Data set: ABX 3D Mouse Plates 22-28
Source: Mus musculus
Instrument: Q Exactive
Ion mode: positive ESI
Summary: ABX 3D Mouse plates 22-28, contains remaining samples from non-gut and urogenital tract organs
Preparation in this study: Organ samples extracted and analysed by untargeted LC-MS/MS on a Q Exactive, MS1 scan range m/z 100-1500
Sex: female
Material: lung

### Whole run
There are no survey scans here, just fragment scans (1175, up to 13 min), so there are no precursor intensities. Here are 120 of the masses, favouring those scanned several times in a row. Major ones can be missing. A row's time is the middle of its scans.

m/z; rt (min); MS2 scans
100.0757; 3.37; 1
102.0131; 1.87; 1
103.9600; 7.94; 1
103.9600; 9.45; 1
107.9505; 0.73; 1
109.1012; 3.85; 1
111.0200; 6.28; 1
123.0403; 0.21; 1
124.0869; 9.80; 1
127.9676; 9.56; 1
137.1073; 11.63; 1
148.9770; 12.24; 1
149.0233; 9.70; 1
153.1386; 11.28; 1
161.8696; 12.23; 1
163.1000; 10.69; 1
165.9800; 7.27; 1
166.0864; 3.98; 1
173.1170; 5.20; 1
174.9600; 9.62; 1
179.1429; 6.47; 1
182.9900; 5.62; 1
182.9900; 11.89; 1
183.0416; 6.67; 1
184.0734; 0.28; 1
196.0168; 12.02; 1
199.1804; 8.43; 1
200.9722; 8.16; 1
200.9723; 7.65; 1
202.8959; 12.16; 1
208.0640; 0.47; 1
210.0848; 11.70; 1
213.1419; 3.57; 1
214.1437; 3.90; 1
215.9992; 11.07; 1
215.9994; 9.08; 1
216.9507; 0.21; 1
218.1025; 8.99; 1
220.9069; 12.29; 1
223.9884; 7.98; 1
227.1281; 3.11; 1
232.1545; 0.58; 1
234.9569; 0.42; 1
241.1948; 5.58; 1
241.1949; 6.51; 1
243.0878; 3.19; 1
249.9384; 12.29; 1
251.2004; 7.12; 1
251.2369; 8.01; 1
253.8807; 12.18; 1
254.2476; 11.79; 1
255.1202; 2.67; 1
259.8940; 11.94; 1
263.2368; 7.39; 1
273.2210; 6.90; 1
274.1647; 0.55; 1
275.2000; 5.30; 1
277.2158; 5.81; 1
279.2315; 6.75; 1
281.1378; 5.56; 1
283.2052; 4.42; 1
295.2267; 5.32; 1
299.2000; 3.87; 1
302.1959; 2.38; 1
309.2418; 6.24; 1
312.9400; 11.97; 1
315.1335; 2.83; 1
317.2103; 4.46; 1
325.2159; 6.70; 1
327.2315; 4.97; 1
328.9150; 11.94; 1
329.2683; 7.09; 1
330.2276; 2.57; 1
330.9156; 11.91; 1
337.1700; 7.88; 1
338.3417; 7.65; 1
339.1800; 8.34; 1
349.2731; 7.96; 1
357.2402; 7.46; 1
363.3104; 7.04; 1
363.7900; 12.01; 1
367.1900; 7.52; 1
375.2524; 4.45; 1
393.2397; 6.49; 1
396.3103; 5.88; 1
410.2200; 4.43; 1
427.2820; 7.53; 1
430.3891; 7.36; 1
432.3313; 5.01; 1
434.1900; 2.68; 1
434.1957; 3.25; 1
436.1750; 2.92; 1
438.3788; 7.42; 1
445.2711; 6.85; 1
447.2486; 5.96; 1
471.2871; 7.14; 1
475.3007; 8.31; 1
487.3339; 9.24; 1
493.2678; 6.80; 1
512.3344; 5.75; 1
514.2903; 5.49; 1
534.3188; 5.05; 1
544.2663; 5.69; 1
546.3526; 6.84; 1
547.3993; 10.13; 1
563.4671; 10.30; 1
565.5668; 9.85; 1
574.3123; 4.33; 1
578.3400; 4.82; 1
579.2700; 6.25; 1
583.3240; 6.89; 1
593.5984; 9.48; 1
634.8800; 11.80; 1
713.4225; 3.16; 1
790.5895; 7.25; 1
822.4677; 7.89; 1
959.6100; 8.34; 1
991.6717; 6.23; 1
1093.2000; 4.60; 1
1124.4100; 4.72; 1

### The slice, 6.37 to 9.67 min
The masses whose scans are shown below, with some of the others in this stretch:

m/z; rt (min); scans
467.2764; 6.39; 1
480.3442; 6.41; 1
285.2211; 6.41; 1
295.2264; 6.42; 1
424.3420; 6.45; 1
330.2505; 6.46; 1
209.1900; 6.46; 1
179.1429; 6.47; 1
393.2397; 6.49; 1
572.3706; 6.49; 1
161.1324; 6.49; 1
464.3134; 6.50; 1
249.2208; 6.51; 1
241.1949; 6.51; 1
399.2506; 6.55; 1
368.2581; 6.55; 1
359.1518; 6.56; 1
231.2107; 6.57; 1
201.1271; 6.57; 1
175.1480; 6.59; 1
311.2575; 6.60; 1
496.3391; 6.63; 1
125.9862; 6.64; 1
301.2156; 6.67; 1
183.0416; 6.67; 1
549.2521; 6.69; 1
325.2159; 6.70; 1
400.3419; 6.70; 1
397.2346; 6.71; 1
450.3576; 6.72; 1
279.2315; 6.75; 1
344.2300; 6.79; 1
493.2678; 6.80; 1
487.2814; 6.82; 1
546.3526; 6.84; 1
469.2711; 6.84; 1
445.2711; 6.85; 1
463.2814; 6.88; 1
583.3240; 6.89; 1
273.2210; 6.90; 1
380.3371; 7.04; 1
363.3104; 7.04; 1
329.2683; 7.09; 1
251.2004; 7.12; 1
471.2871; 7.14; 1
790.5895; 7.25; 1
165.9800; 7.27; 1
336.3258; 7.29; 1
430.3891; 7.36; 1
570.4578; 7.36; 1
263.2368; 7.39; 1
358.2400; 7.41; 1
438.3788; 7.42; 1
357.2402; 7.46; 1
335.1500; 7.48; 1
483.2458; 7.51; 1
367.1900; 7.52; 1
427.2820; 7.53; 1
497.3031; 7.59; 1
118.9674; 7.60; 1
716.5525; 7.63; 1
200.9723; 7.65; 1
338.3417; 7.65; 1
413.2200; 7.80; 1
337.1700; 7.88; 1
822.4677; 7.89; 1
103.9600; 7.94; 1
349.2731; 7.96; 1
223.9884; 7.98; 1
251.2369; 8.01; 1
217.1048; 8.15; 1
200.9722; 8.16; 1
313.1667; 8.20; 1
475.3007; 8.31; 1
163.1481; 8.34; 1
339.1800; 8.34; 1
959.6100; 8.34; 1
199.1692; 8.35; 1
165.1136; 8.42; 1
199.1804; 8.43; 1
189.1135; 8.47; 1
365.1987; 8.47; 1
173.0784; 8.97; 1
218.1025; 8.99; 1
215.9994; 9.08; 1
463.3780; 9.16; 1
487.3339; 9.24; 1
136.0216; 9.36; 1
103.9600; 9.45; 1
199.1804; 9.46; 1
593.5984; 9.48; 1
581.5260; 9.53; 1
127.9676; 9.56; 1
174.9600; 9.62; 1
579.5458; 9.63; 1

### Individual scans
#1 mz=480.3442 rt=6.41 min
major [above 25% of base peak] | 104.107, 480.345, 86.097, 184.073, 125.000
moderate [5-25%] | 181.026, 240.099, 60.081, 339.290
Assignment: The ion is C24H51NO6P+. (p = 1.00). Class: Glycerophospholipids.
Peak assignments:
60.081: C3H10N+
86.097: C5H12N+
104.107: C5H14NO+
125.000: C2H6O4P+
181.026: C5H10O5P+
184.073: C5H15NO4P+
240.099: C8H19NO5P+
339.290: C21H39O3+
480.345: C24H51NO6P+ precursor

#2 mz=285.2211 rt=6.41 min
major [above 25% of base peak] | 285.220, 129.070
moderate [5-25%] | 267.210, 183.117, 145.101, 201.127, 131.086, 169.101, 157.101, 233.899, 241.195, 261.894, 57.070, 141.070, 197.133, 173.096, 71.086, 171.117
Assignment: The ion is C20H29O+. (p = 1.00).
Peak assignments:
57.070: C4H9+
71.086: C5H11+
129.070: C10H9+
131.086: C10H11+
141.070: C11H9+
145.101: C11H13+
157.101: C12H13+
169.101: C13H13+
171.117: C13H15+
173.096: C12H13O+
183.117: C14H15+
197.133: C15H17+ loss of C5H12O
201.127: C14H17O+ loss of C6H12
241.195: C18H25+ loss of C2H4O
267.210: C20H27+ loss of H2O
285.220: C20H29O+ precursor

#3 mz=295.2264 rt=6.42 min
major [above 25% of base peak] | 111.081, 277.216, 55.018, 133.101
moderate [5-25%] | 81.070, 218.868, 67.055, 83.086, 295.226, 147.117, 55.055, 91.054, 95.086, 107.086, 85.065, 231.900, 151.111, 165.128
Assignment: The ion is C18H31O3+. (p = 1.00).
Peak assignments:
55.018: C3H3O+
55.055: C4H7+
67.055: C5H7+
81.070: C6H9+
83.086: C6H11+
85.065: C5H9O+
91.054: C7H7+
95.086: C7H11+
107.086: C8H11+
111.081: C7H11O+
133.101: C10H13+
147.117: C11H15+
151.111: C10H15O+
165.128: C11H17O+
277.216: C18H29O2+ loss of H2O
295.226: C18H31O3+ precursor

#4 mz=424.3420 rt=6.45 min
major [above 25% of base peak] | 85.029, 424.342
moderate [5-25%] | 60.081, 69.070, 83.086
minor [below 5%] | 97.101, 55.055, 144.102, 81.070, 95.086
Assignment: The ion is C25H46NO4+. (p = 1.00). Class: Fatty Acyls.
Peak assignments:
60.081: C3H10N+
69.070: C5H9+
83.086: C6H11+
85.029: C4H5O2+
424.342: C25H46NO4+ precursor

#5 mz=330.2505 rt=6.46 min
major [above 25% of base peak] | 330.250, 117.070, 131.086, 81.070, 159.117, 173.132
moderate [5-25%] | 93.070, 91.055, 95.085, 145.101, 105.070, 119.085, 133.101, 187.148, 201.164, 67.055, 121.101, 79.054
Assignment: The ion is C22H33O2+. What was isolated is the M+1 isotope of that ion. (p = 0.94)

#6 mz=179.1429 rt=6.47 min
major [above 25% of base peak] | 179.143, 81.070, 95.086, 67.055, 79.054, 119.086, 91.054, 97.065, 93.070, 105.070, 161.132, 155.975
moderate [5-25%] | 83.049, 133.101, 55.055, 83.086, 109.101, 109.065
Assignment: The ion is C12H19O+. (p = 0.99).
Peak assignments:
55.055: C4H7+
67.055: C5H7+
79.054: C6H7+
81.070: C6H9+ loss of C6H10O
83.049: C5H7O+ loss of C7H12
83.086: C6H11+ loss of C6H8O
91.054: C7H7+ loss of C5H12O
93.070: C7H9+ loss of C5H10O
95.086: C7H11+ loss of C5H8O
97.065: C6H9O+ loss of C6H10
105.070: C8H9+ loss of C4H10O
109.065: C7H9O+ loss of C5H10
109.101: C8H13+ loss of C4H6O
119.086: C9H11+ loss of C3H8O
133.101: C10H13+ loss of C2H6O
161.132: C12H17+ loss of H2O
179.143: C12H19O+ precursor

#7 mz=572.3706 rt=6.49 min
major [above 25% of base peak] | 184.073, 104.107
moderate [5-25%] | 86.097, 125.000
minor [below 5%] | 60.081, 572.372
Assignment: Fragments are those of a lysophosphatidylcholine. Mass fits LPC 22:4, C30H54NO7P, as [M+H]+. The chain is known only by its carbons and double bonds.
Peak assignments:
60.081: C3H10N+
86.097: C5H12N+
104.107: C5H14NO+
125.000: C2H6O4P+
184.073: C5H15NO4P+
572.372: C30H55NO7P+ precursor

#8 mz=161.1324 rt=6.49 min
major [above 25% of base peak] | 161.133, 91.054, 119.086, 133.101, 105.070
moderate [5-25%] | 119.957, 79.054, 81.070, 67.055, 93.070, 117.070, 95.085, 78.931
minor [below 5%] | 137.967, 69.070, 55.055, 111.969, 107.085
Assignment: The ion is C12H17+. (p = 1.00).
Ranked candidates for C12H18O [M+H-H2O]+:
CC1(C)C2CC=C(C3(O)CC3)C1C2, p=0.06
2-ethenyl-6-ethylidenebicyclo[2.2.2]octan-2-ol, C=CC1(O)CC2CCC1C(=CC)C2, p=0.06
other, p=0.88
Peak assignments:
55.055: C4H7+
67.055: C5H7+ loss of C7H10
69.070: C5H9+ loss of C7H8
79.054: C6H7+ loss of C6H10
81.070: C6H9+ loss of C6H8
91.054: C7H7+ loss of C5H10
93.070: C7H9+ loss of C5H8
95.085: C7H11+ loss of C5H6
105.070: C8H9+ loss of C4H8
117.070: C9H9+ loss of C3H8
119.086: C9H11+ loss of C3H6
133.101: C10H13+ loss of C2H4
161.133: C12H17+ precursor

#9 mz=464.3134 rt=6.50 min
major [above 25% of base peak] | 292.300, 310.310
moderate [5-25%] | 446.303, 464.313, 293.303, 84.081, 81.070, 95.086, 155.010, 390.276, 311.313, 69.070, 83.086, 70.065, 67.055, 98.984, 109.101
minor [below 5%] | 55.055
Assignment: Likely formula C23H46NO6P ([M+H]+, ion C23H47NO6P+). (p = 0.98). Class: Glycerophospholipids.
Ranked candidates for C23H46NO6P [M+H]+:
CCCCCC=CCC=CCCCCCCCCNCCOP(=O)(O)OCC(O)CO (in silico), p=0.13
other, p=0.87
Peak assignments:
55.055: C4H7+
67.055: C5H7+
69.070: C5H9+
70.065: C4H8N+
81.070: C6H9+
83.086: C6H11+
84.081: C5H10N+
95.086: C7H11+
98.984: H4O4P+
109.101: C8H13+
155.010: C3H8O5P+
292.300: C20H38N+
310.310: C20H40NO+
390.276: C20H41NO4P+ loss of C3H6O2
446.303: C23H45NO5P+ loss of H2O
464.313: C23H47NO6P+ precursor

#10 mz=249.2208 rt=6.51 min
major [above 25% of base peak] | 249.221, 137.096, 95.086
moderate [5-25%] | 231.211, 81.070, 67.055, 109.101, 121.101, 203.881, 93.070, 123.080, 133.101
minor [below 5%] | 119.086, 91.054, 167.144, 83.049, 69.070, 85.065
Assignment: The ion is C17H29O+. (p = 0.99).
Peak assignments:
67.055: C5H7+
69.070: C5H9+
81.070: C6H9+
83.049: C5H7O+
85.065: C5H9O+
91.054: C7H7+
93.070: C7H9+
95.086: C7H11+
109.101: C8H13+
119.086: C9H11+
121.101: C9H13+
123.080: C8H11O+
133.101: C10H13+
137.096: C9H13O+
167.144: C11H19O+ loss of C6H10
231.211: C17H27+ loss of H2O
249.221: C17H29O+ precursor

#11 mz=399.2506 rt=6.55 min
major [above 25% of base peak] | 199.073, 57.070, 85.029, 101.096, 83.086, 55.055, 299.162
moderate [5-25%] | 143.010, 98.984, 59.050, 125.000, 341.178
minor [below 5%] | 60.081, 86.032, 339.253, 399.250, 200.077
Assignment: Tri(butoxyethyl)phosphate, CCCCOCCOP(=O)(OCCOCCCC)OCCOCCCC; C18H39O7P, [M+H]+. No standard was run. (p = 0.96). Class: Organic phosphoric acids and derivatives.
Ranked candidates for C18H39O7P [M+H]+:
Tri(butoxyethyl)phosphate, CCCCOCCOP(=O)(OCCOCCCC)OCCOCCCC, p=0.96
other, p=0.04
Peak assignments:
55.055: C4H7+
57.070: C4H9+ (piece *CCCC)
59.050: C3H7O+
83.086: C6H11+
85.029: C4H5O2+
98.984: H4O4P+
101.096: C6H13O+ (piece *CCOCCCC)
125.000: C2H6O4P+
143.010: C2H8O5P+
199.073: C6H16O5P+
299.162: C12H28O6P+ (piece *OP(=O)(OCCOCCCC)OCCOCCCC)
399.250: C18H40O7P+ precursor

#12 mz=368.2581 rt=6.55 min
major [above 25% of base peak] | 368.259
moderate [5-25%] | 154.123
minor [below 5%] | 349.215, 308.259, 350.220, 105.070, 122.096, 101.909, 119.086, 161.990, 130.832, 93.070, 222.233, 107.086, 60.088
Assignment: The ion is C24H34NO2+.

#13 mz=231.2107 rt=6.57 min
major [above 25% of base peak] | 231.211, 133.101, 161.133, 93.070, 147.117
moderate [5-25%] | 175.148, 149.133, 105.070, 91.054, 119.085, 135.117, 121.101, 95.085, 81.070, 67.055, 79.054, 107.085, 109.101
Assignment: The ion is C17H27+. (p = 1.00).
Peak assignments:
67.055: C5H7+
79.054: C6H7+
81.070: C6H9+
91.054: C7H7+
93.070: C7H9+
95.085: C7H11+
105.070: C8H9+
107.085: C8H11+
109.101: C8H13+
119.085: C9H11+
121.101: C9H13+
133.101: C10H13+ loss of C7H14
135.117: C10H15+ loss of C7H12
147.117: C11H15+ loss of C6H12
149.133: C11H17+ loss of C6H10
161.133: C12H17+ loss of C5H10
175.148: C13H19+ loss of C4H8
231.211: C17H27+ precursor

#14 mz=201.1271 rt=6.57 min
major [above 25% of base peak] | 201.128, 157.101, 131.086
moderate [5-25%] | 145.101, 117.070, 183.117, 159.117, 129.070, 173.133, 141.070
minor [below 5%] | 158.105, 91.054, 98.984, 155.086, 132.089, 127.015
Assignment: The ion is C14H17O+. (p = 1.00).
Peak assignments:
91.054: C7H7+
117.070: C9H9+ loss of C5H8O
129.070: C10H9+ loss of C4H8O
131.086: C10H11+ loss of C4H6O
141.070: C11H9+ loss of C3H8O
145.101: C11H13+ loss of C3H4O
157.101: C12H13+ loss of C2H4O
159.117: C12H15+ loss of C2H2O
173.133: C13H17+ loss of CO
183.117: C14H15+ loss of H2O
201.128: C14H17O+ precursor

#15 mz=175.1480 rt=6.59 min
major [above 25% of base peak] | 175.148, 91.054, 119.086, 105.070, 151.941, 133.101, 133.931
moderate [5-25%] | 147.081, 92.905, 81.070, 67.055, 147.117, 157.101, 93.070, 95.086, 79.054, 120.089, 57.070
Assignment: The ion is C13H19+. (p = 1.00).
Peak assignments:
57.070: C4H9+
67.055: C5H7+
79.054: C6H7+ loss of C7H12
81.070: C6H9+ loss of C7H10
91.054: C7H7+ loss of C6H12
93.070: C7H9+ loss of C6H10
95.086: C7H11+ loss of C6H8
105.070: C8H9+ loss of C5H10
119.086: C9H11+ loss of C4H8
133.101: C10H13+ loss of C3H6
147.117: C11H15+ loss of C2H4
175.148: C13H19+ precursor

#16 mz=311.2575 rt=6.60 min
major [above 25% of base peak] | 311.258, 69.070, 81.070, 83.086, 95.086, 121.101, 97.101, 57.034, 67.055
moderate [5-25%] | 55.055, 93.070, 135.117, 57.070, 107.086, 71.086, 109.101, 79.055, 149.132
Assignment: The ion is C19H35O3+. (p = 1.00). Class: Glycerolipids.
Peak assignments:
55.055: C4H7+
57.034: C3H5O+
57.070: C4H9+
67.055: C5H7+
69.070: C5H9+
71.086: C5H11+
79.055: C6H7+
81.070: C6H9+
83.086: C6H11+
93.070: C7H9+
95.086: C7H11+
97.101: C7H13+
107.086: C8H11+
109.101: C8H13+
121.101: C9H13+
135.117: C10H15+
149.132: C11H17+
311.258: C19H35O3+ precursor

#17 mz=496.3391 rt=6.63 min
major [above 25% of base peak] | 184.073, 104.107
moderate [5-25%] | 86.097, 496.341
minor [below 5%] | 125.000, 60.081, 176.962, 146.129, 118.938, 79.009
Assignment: Level 3: LPC 16:0 | C24H50NO7P | [M+H]+.
Peak assignments:
86.097: C5H12N+
104.107: C5H14NO+
125.000: C2H6O4P+
184.073: C5H15NO4P+
496.341: C24H51NO7P+ precursor

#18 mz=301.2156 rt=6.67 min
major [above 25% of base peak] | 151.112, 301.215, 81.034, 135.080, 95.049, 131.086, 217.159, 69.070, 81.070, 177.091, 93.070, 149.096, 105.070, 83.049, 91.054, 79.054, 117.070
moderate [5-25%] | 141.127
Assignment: The ion is C20H29O2+. (p = 0.99).
Peak assignments:
69.070: C5H9+
79.054: C6H7+
81.034: C5H5O+
81.070: C6H9+
83.049: C5H7O+
91.054: C7H7+
93.070: C7H9+
95.049: C6H7O+
105.070: C8H9+
117.070: C9H9+
131.086: C10H11+
135.080: C9H11O+
141.127: C9H17O+
149.096: C10H13O+
151.112: C10H15O+
177.091: C11H13O2+
217.159: C15H21O+ loss of C5H8O
301.215: C20H29O2+ precursor

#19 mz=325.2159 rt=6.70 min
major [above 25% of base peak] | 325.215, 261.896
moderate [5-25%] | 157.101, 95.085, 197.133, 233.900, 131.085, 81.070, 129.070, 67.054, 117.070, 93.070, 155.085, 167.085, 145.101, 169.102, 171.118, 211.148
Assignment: The ion is C22H29O2+. (p = 1.00).
Peak assignments:
67.054: C5H7+
81.070: C6H9+
93.070: C7H9+
95.085: C7H11+
117.070: C9H9+
129.070: C10H9+
131.085: C10H11+
145.101: C11H13+
155.085: C12H11+
157.101: C12H13+
167.085: C13H11+
169.102: C13H13+
197.133: C15H17+
211.148: C16H19+
325.215: C22H29O2+ precursor

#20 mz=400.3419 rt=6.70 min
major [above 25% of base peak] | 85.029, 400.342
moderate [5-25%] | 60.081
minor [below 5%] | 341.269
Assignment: The ion is C23H46NO4+. (p = 1.00). Class: Fatty Acyls.
Peak assignments:
60.081: C3H10N+
85.029: C4H5O2+
341.269: C20H37O4+ loss of C3H9N
400.342: C23H46NO4+ precursor

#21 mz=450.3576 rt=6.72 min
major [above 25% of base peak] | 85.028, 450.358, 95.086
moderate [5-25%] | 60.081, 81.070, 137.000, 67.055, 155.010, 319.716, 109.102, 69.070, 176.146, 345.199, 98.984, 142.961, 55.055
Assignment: The ion is C27H48NO4+. (p = 1.00). Class: Fatty Acyls.
Peak assignments:
55.055: C4H7+
60.081: C3H10N+
67.055: C5H7+
69.070: C5H9+
81.070: C6H9+
85.028: C4H5O2+
95.086: C7H11+
109.102: C8H13+
450.358: C27H48NO4+ precursor

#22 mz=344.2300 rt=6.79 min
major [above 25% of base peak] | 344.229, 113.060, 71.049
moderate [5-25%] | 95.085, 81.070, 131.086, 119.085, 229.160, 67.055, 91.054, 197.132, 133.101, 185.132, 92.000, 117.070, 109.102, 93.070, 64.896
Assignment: Tentative composition C22H31O3+. What was isolated is the M+1 isotope of that ion. (p = 0.67)

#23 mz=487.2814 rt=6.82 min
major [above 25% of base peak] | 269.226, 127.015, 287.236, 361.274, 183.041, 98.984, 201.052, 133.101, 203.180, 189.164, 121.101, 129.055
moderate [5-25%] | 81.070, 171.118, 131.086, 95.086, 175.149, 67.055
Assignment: Likely formula C25H43O7P ([M+H]+, ion C25H44O7P+). (p = 0.96). Class: Glycerophospholipids.
Ranked candidates for C25H43O7P [M+H]+:
CCCCCC=CCC=CCC=CCC=CCCCC(=O)OCC(O)COP(=O)(O)OCC (in silico), p=0.17
CCCCCC=CCC=CCC=CCC=CCCCC(=O)OC(CO)COP(=O)(O)OCC (in silico), p=0.04
other, p=0.79
Peak assignments:
67.055: C5H7+
81.070: C6H9+
95.086: C7H11+
98.984: H4O4P+
121.101: C9H13+
127.015: C2H8O4P+
129.055: C6H9O3+
131.086: C10H11+
133.101: C10H13+
171.118: C13H15+
175.149: C13H19+
183.041: C5H12O5P+
189.164: C14H21+
201.052: C5H14O6P+
203.180: C15H23+
269.226: C20H29+
287.236: C20H31O+
361.274: C23H37O3+

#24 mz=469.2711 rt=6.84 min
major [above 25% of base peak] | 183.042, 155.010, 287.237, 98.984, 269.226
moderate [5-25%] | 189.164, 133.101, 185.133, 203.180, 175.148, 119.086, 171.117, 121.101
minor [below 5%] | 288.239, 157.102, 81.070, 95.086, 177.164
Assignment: Elutes with scan 23, and together they fit one molecule, C25H43O7P, as [M+H]+ there and [M+H-H2O]+ here. That would make the ion C25H42O6P+.
Peak assignments:
98.984: H4O4P+
119.086: C9H11+
121.101: C9H13+
133.101: C10H13+
155.010: C3H8O5P+
171.117: C13H15+
175.148: C13H19+
183.042: C5H12O5P+
185.133: C14H17+
189.164: C14H21+
203.180: C15H23+
269.226: C20H29+
287.237: C20H31O+

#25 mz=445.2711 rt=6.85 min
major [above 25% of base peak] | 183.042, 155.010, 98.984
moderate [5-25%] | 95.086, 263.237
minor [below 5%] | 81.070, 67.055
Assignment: The ion is C23H42O6P+. This ion alone may not settle the call. (p = 0.92).
Peak assignments:
81.070: C6H9+
95.086: C7H11+
98.984: H4O4P+
155.010: C3H8O5P+
183.042: C5H12O5P+
263.237: C18H31O+

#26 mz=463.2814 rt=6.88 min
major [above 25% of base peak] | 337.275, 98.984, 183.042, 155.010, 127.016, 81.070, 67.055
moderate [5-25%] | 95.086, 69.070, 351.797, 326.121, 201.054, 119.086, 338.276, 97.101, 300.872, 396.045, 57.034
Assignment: Tentatively CCCCCC=CCC=CCCCCCCCC(=O)OCC(O)COP(=O)(O)OCC or a related isomer (C23H43O7P, [M+H]+). (p = 0.58). Class: Glycerophospholipids.
Peak assignments:
57.034: C3H5O+
67.055: C5H7+
69.070: C5H9+
81.070: C6H9+
95.086: C7H11+
97.101: C7H13+
98.984: H4O4P+
119.086: C9H11+
127.016: C2H8O4P+
155.010: C3H8O5P+
183.042: C5H12O5P+
337.275: C21H37O3+

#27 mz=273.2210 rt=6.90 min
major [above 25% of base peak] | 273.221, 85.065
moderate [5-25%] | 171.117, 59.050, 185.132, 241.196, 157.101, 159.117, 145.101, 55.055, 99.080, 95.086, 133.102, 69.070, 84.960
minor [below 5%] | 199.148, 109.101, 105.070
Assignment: The ion is C19H29O+. (p = 0.99).
Peak assignments:
55.055: C4H7+
59.050: C3H7O+
69.070: C5H9+
85.065: C5H9O+
95.086: C7H11+
99.080: C6H11O+
105.070: C8H9+
109.101: C8H13+
133.102: C10H13+
145.101: C11H13+
157.101: C12H13+
159.117: C12H15+
171.117: C13H15+
185.132: C14H17+ loss of C5H12O
199.148: C15H19+ loss of C4H10O
241.196: C18H25+ loss of CH4O
273.221: C19H29O+ precursor

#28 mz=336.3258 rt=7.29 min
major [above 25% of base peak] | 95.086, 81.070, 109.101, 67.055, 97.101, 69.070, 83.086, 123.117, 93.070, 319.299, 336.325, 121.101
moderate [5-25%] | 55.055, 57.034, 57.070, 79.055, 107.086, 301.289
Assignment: The ion is C22H42NO+. (p = 0.99).
Peak assignments:
55.055: C4H7+
57.034: C3H5O+
57.070: C4H9+
67.055: C5H7+
69.070: C5H9+
79.055: C6H7+
81.070: C6H9+
83.086: C6H11+
93.070: C7H9+
95.086: C7H11+
97.101: C7H13+
107.086: C8H11+
109.101: C8H13+
121.101: C9H13+
123.117: C9H15+
301.289: C22H37+ loss of H2O + NH3
319.299: C22H39O+ loss of NH3
336.325: C22H42NO+ precursor

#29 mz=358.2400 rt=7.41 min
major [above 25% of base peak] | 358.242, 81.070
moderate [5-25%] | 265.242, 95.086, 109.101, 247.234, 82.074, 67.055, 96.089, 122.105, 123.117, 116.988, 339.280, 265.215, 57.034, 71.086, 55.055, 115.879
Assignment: Fragments with one fitting formula: 123.117 C9H15+, 109.101 C8H13+, 95.086 C7H11+, 81.070 C6H9+, 71.086 C5H11+, 67.055 C5H7+, 57.034 C3H5O+, 55.055 C4H7+. Formula: undetermined. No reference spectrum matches.

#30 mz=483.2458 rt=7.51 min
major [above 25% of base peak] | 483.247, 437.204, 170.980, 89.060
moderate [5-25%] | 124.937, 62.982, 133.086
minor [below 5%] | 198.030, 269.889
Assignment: Neutral losses: C2H6O to 437.204. Fragments with one fitting formula: 133.086 C6H13O3+, 89.060 C4H9O2+. Often a marker: 133.086 (polyethylene glycol unit), 89.060 (polyethylene glycol unit); isomers are possible. Formula: undetermined. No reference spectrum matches.

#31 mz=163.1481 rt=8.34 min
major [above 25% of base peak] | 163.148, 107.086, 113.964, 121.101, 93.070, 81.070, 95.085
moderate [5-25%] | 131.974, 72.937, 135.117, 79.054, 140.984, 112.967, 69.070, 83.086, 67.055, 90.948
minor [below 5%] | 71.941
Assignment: The ion is C12H19+. Possibly formed in the source. (p = 0.99).
Peak assignments:
67.055: C5H7+ loss of C7H12
69.070: C5H9+ loss of C7H10
79.054: C6H7+ loss of C6H12
81.070: C6H9+ loss of C6H10
83.086: C6H11+ loss of C6H8
93.070: C7H9+ loss of C5H10
95.085: C7H11+ loss of C5H8
107.086: C8H11+ loss of C4H8
121.101: C9H13+ loss of C3H6
135.117: C10H15+ loss of C2H4
163.148: C12H19+ precursor

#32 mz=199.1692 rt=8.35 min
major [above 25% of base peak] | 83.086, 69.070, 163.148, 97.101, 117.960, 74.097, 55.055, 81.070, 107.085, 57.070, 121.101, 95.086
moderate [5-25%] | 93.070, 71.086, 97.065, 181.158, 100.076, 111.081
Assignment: Tentatively 5-Dodecanolide, CCCCCCCC1CCCC(=O)O1 or a related isomer (C12H22O2, [M+H]+). (p = 0.68).
Ranked candidates for C12H22O2 [M+H]+:
5-Dodecanolide, CCCCCCCC1CCCC(=O)O1, p=0.28
gamma-Dodecalactone, CCCCCCCCC1CCC(=O)O1, p=0.08
5-heptyl-3-methyloxolan-2-one, CCCCCCCC1CC(C)C(=O)O1, p=0.05
7-Hexyloxepan-2-one, CCCCCCC1CCCCC(=O)O1, p=0.05
other, p=0.54
Peak assignments:
55.055: C4H7+
57.070: C4H9+
69.070: C5H9+
71.086: C5H11+
81.070: C6H9+
83.086: C6H11+
93.070: C7H9+
95.086: C7H11+
97.065: C6H9O+
97.101: C7H13+
107.085: C8H11+
111.081: C7H11O+ loss of C5H12O
121.101: C9H13+
163.148: C12H19+ loss of 2 H2O
181.158: C12H21O+ loss of H2O

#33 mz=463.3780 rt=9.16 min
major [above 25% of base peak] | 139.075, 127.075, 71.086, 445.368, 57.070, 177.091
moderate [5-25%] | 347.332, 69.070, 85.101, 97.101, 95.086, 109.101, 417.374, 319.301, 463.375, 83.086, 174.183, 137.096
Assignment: The ion is C29H51O4+. (p = 0.98).
Peak assignments:
57.070: C4H9+
69.070: C5H9+
71.086: C5H11+
83.086: C6H11+
85.101: C6H13+
95.086: C7H11+
97.101: C7H13+
109.101: C8H13+
127.075: C7H11O2+
137.096: C9H13O+
139.075: C8H11O2+
177.091: C11H13O2+
319.301: C22H39O+
347.332: C24H43O+
417.374: C28H49O2+ loss of CH2O2
445.368: C29H49O3+ loss of H2O
463.375: C29H51O4+ precursor

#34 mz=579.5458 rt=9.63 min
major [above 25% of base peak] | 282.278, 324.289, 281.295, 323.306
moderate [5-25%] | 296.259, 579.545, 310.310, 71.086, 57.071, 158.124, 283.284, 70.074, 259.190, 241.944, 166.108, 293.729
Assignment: Likely formula C36H70N2O3 ([M+H]+, ion C36H71N2O3+). (p = 0.93). Class: Fatty Acyls.
Ranked candidates for C36H70N2O3 [M+H]+:
CCCCCCCCCCCCCCCC(=O)NCCN(C(C)=O)C(=O)CCCCCCCCCCCCCCC (in silico), p=0.22
other, p=0.78
Peak assignments:
57.071: C4H9+
71.086: C5H11+
281.295: C18H37N2+
282.278: C18H36NO+
296.259: C18H34NO2+
310.310: C20H40NO+
323.306: C20H39N2O+
324.289: C20H38NO2+
579.545: C36H71N2O3+ precursor

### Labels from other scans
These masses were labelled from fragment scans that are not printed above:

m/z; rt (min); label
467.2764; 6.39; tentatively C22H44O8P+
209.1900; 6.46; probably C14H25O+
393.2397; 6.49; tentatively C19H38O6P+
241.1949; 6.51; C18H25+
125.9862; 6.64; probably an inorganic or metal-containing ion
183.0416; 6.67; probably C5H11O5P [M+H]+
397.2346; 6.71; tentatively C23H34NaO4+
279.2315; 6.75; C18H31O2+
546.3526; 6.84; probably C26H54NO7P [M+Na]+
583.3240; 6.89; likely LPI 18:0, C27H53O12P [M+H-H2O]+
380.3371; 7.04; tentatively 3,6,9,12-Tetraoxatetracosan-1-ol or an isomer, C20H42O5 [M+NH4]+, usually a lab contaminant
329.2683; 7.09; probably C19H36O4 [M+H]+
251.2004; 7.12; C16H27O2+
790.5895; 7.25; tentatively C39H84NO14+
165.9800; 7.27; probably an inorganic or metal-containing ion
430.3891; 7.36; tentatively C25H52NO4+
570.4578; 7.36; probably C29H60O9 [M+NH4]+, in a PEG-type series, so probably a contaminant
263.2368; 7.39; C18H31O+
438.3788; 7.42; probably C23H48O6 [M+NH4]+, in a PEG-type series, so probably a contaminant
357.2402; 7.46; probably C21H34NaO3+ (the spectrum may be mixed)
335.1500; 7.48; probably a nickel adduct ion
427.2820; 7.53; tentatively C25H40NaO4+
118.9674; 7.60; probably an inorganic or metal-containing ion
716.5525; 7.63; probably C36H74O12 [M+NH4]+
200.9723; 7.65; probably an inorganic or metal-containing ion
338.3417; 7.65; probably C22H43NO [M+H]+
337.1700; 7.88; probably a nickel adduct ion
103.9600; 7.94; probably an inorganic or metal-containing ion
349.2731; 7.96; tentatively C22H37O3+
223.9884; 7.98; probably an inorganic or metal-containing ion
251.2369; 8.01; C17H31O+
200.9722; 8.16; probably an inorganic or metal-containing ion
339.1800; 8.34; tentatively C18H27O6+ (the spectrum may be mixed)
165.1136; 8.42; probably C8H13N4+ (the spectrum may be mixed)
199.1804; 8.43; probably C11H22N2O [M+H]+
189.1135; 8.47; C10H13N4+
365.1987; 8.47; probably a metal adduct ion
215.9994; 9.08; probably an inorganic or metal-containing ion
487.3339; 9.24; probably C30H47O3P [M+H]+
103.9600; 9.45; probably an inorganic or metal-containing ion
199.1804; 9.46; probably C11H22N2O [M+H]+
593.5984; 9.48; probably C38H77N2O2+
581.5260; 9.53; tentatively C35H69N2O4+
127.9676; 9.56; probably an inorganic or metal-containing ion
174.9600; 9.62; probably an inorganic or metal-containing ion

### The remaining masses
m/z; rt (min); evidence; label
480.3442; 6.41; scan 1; C24H51NO6P+
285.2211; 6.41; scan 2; C20H29O+
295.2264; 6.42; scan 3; C18H31O3+
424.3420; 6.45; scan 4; C25H46NO4+
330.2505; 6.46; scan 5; perhaps an isotope peak of C22H33O2+
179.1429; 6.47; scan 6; C12H19O+
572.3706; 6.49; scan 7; LPC 22:4, C30H54NO7P [M+H]+
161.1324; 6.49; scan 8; C12H17+
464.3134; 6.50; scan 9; probably C23H46NO6P [M+H]+
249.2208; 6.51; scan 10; C17H29O+
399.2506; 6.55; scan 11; Tri(butoxyethyl)phosphate, C18H39O7P [M+H]+, usually a lab contaminant
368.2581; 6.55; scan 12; probably C24H34NO2+
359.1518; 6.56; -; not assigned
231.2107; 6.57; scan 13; C17H27+
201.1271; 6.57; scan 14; C14H17O+
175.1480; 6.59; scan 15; C13H19+
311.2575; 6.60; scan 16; C19H35O3+
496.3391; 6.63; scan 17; LPC 16:0, C24H50NO7P [M+H]+
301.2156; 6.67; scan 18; C20H29O2+
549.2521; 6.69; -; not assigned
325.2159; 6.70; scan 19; C22H29O2+
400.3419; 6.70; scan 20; C23H46NO4+
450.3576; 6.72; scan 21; C27H48NO4+
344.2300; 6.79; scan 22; perhaps an isotope peak of C22H31O3+
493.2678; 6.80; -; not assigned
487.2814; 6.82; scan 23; probably C25H43O7P [M+H]+
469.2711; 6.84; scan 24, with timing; probably [M+H-H2O]+ of the molecule that gives 487.2814 (C25H43O7P)
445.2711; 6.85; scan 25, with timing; probably [M+H-H2O]+ of the molecule that gives 463.2814 (tentatively CCCCCC=CCC=CCCCCCCCC(=O)OCC(O)COP(=O)(O)OCC or an isomer)
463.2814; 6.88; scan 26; tentatively CCCCCC=CCC=CCCCCCCCC(=O)OCC(O)COP(=O)(O)OCC or an isomer, C23H43O7P [M+H]+
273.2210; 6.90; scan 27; C19H29O+
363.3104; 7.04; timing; probably [M+H]+ of the molecule that gives 380.3371 (tentatively 3,6,9,12-Tetraoxatetracosan-1-ol or an isomer), usually a lab contaminant
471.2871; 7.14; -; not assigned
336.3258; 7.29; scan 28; C22H42NO+
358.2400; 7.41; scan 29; not assigned
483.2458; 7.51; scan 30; not assigned
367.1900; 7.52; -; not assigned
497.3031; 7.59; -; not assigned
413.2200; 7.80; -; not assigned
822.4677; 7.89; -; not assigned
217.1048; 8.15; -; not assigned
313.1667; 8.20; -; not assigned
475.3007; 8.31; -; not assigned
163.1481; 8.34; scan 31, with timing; probably [M+H-2H2O]+ of the molecule that gives 199.1692 (tentatively 5-Dodecanolide or an isomer)
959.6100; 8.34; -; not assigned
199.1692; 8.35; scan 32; tentatively 5-Dodecanolide or an isomer, C12H22O2 [M+H]+
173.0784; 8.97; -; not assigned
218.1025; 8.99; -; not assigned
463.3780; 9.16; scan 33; C29H51O4+
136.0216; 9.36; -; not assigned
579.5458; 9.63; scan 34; probably C36H70N2O3 [M+H]+

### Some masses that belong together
- At 6.82 min, 2 masses probably come from one molecule, C25H43O7P: 487.2814 [M+H]+ and 469.2711 [M+H-H2O]+.
- At 6.88 min, 2 masses probably come from one molecule, tentatively CCCCCC=CCC=CCCCCCCCC(=O)OCC(O)COP(=O)(O)OCC or an isomer (C23H43O7P): 463.2814 [M+H]+ and 445.2711 [M+H-H2O]+.
- At 7.04 min, 2 masses probably come from one molecule, tentatively 3,6,9,12-Tetraoxatetracosan-1-ol or an isomer (C20H42O5), usually a lab contaminant: 380.3371 [M+NH4]+ and 363.3104 [M+H]+.
- At 8.35 min, 2 masses probably come from one molecule, tentatively 5-Dodecanolide or an isomer (C12H22O2): 199.1692 [M+H]+ and 163.1481 [M+H-2H2O]+.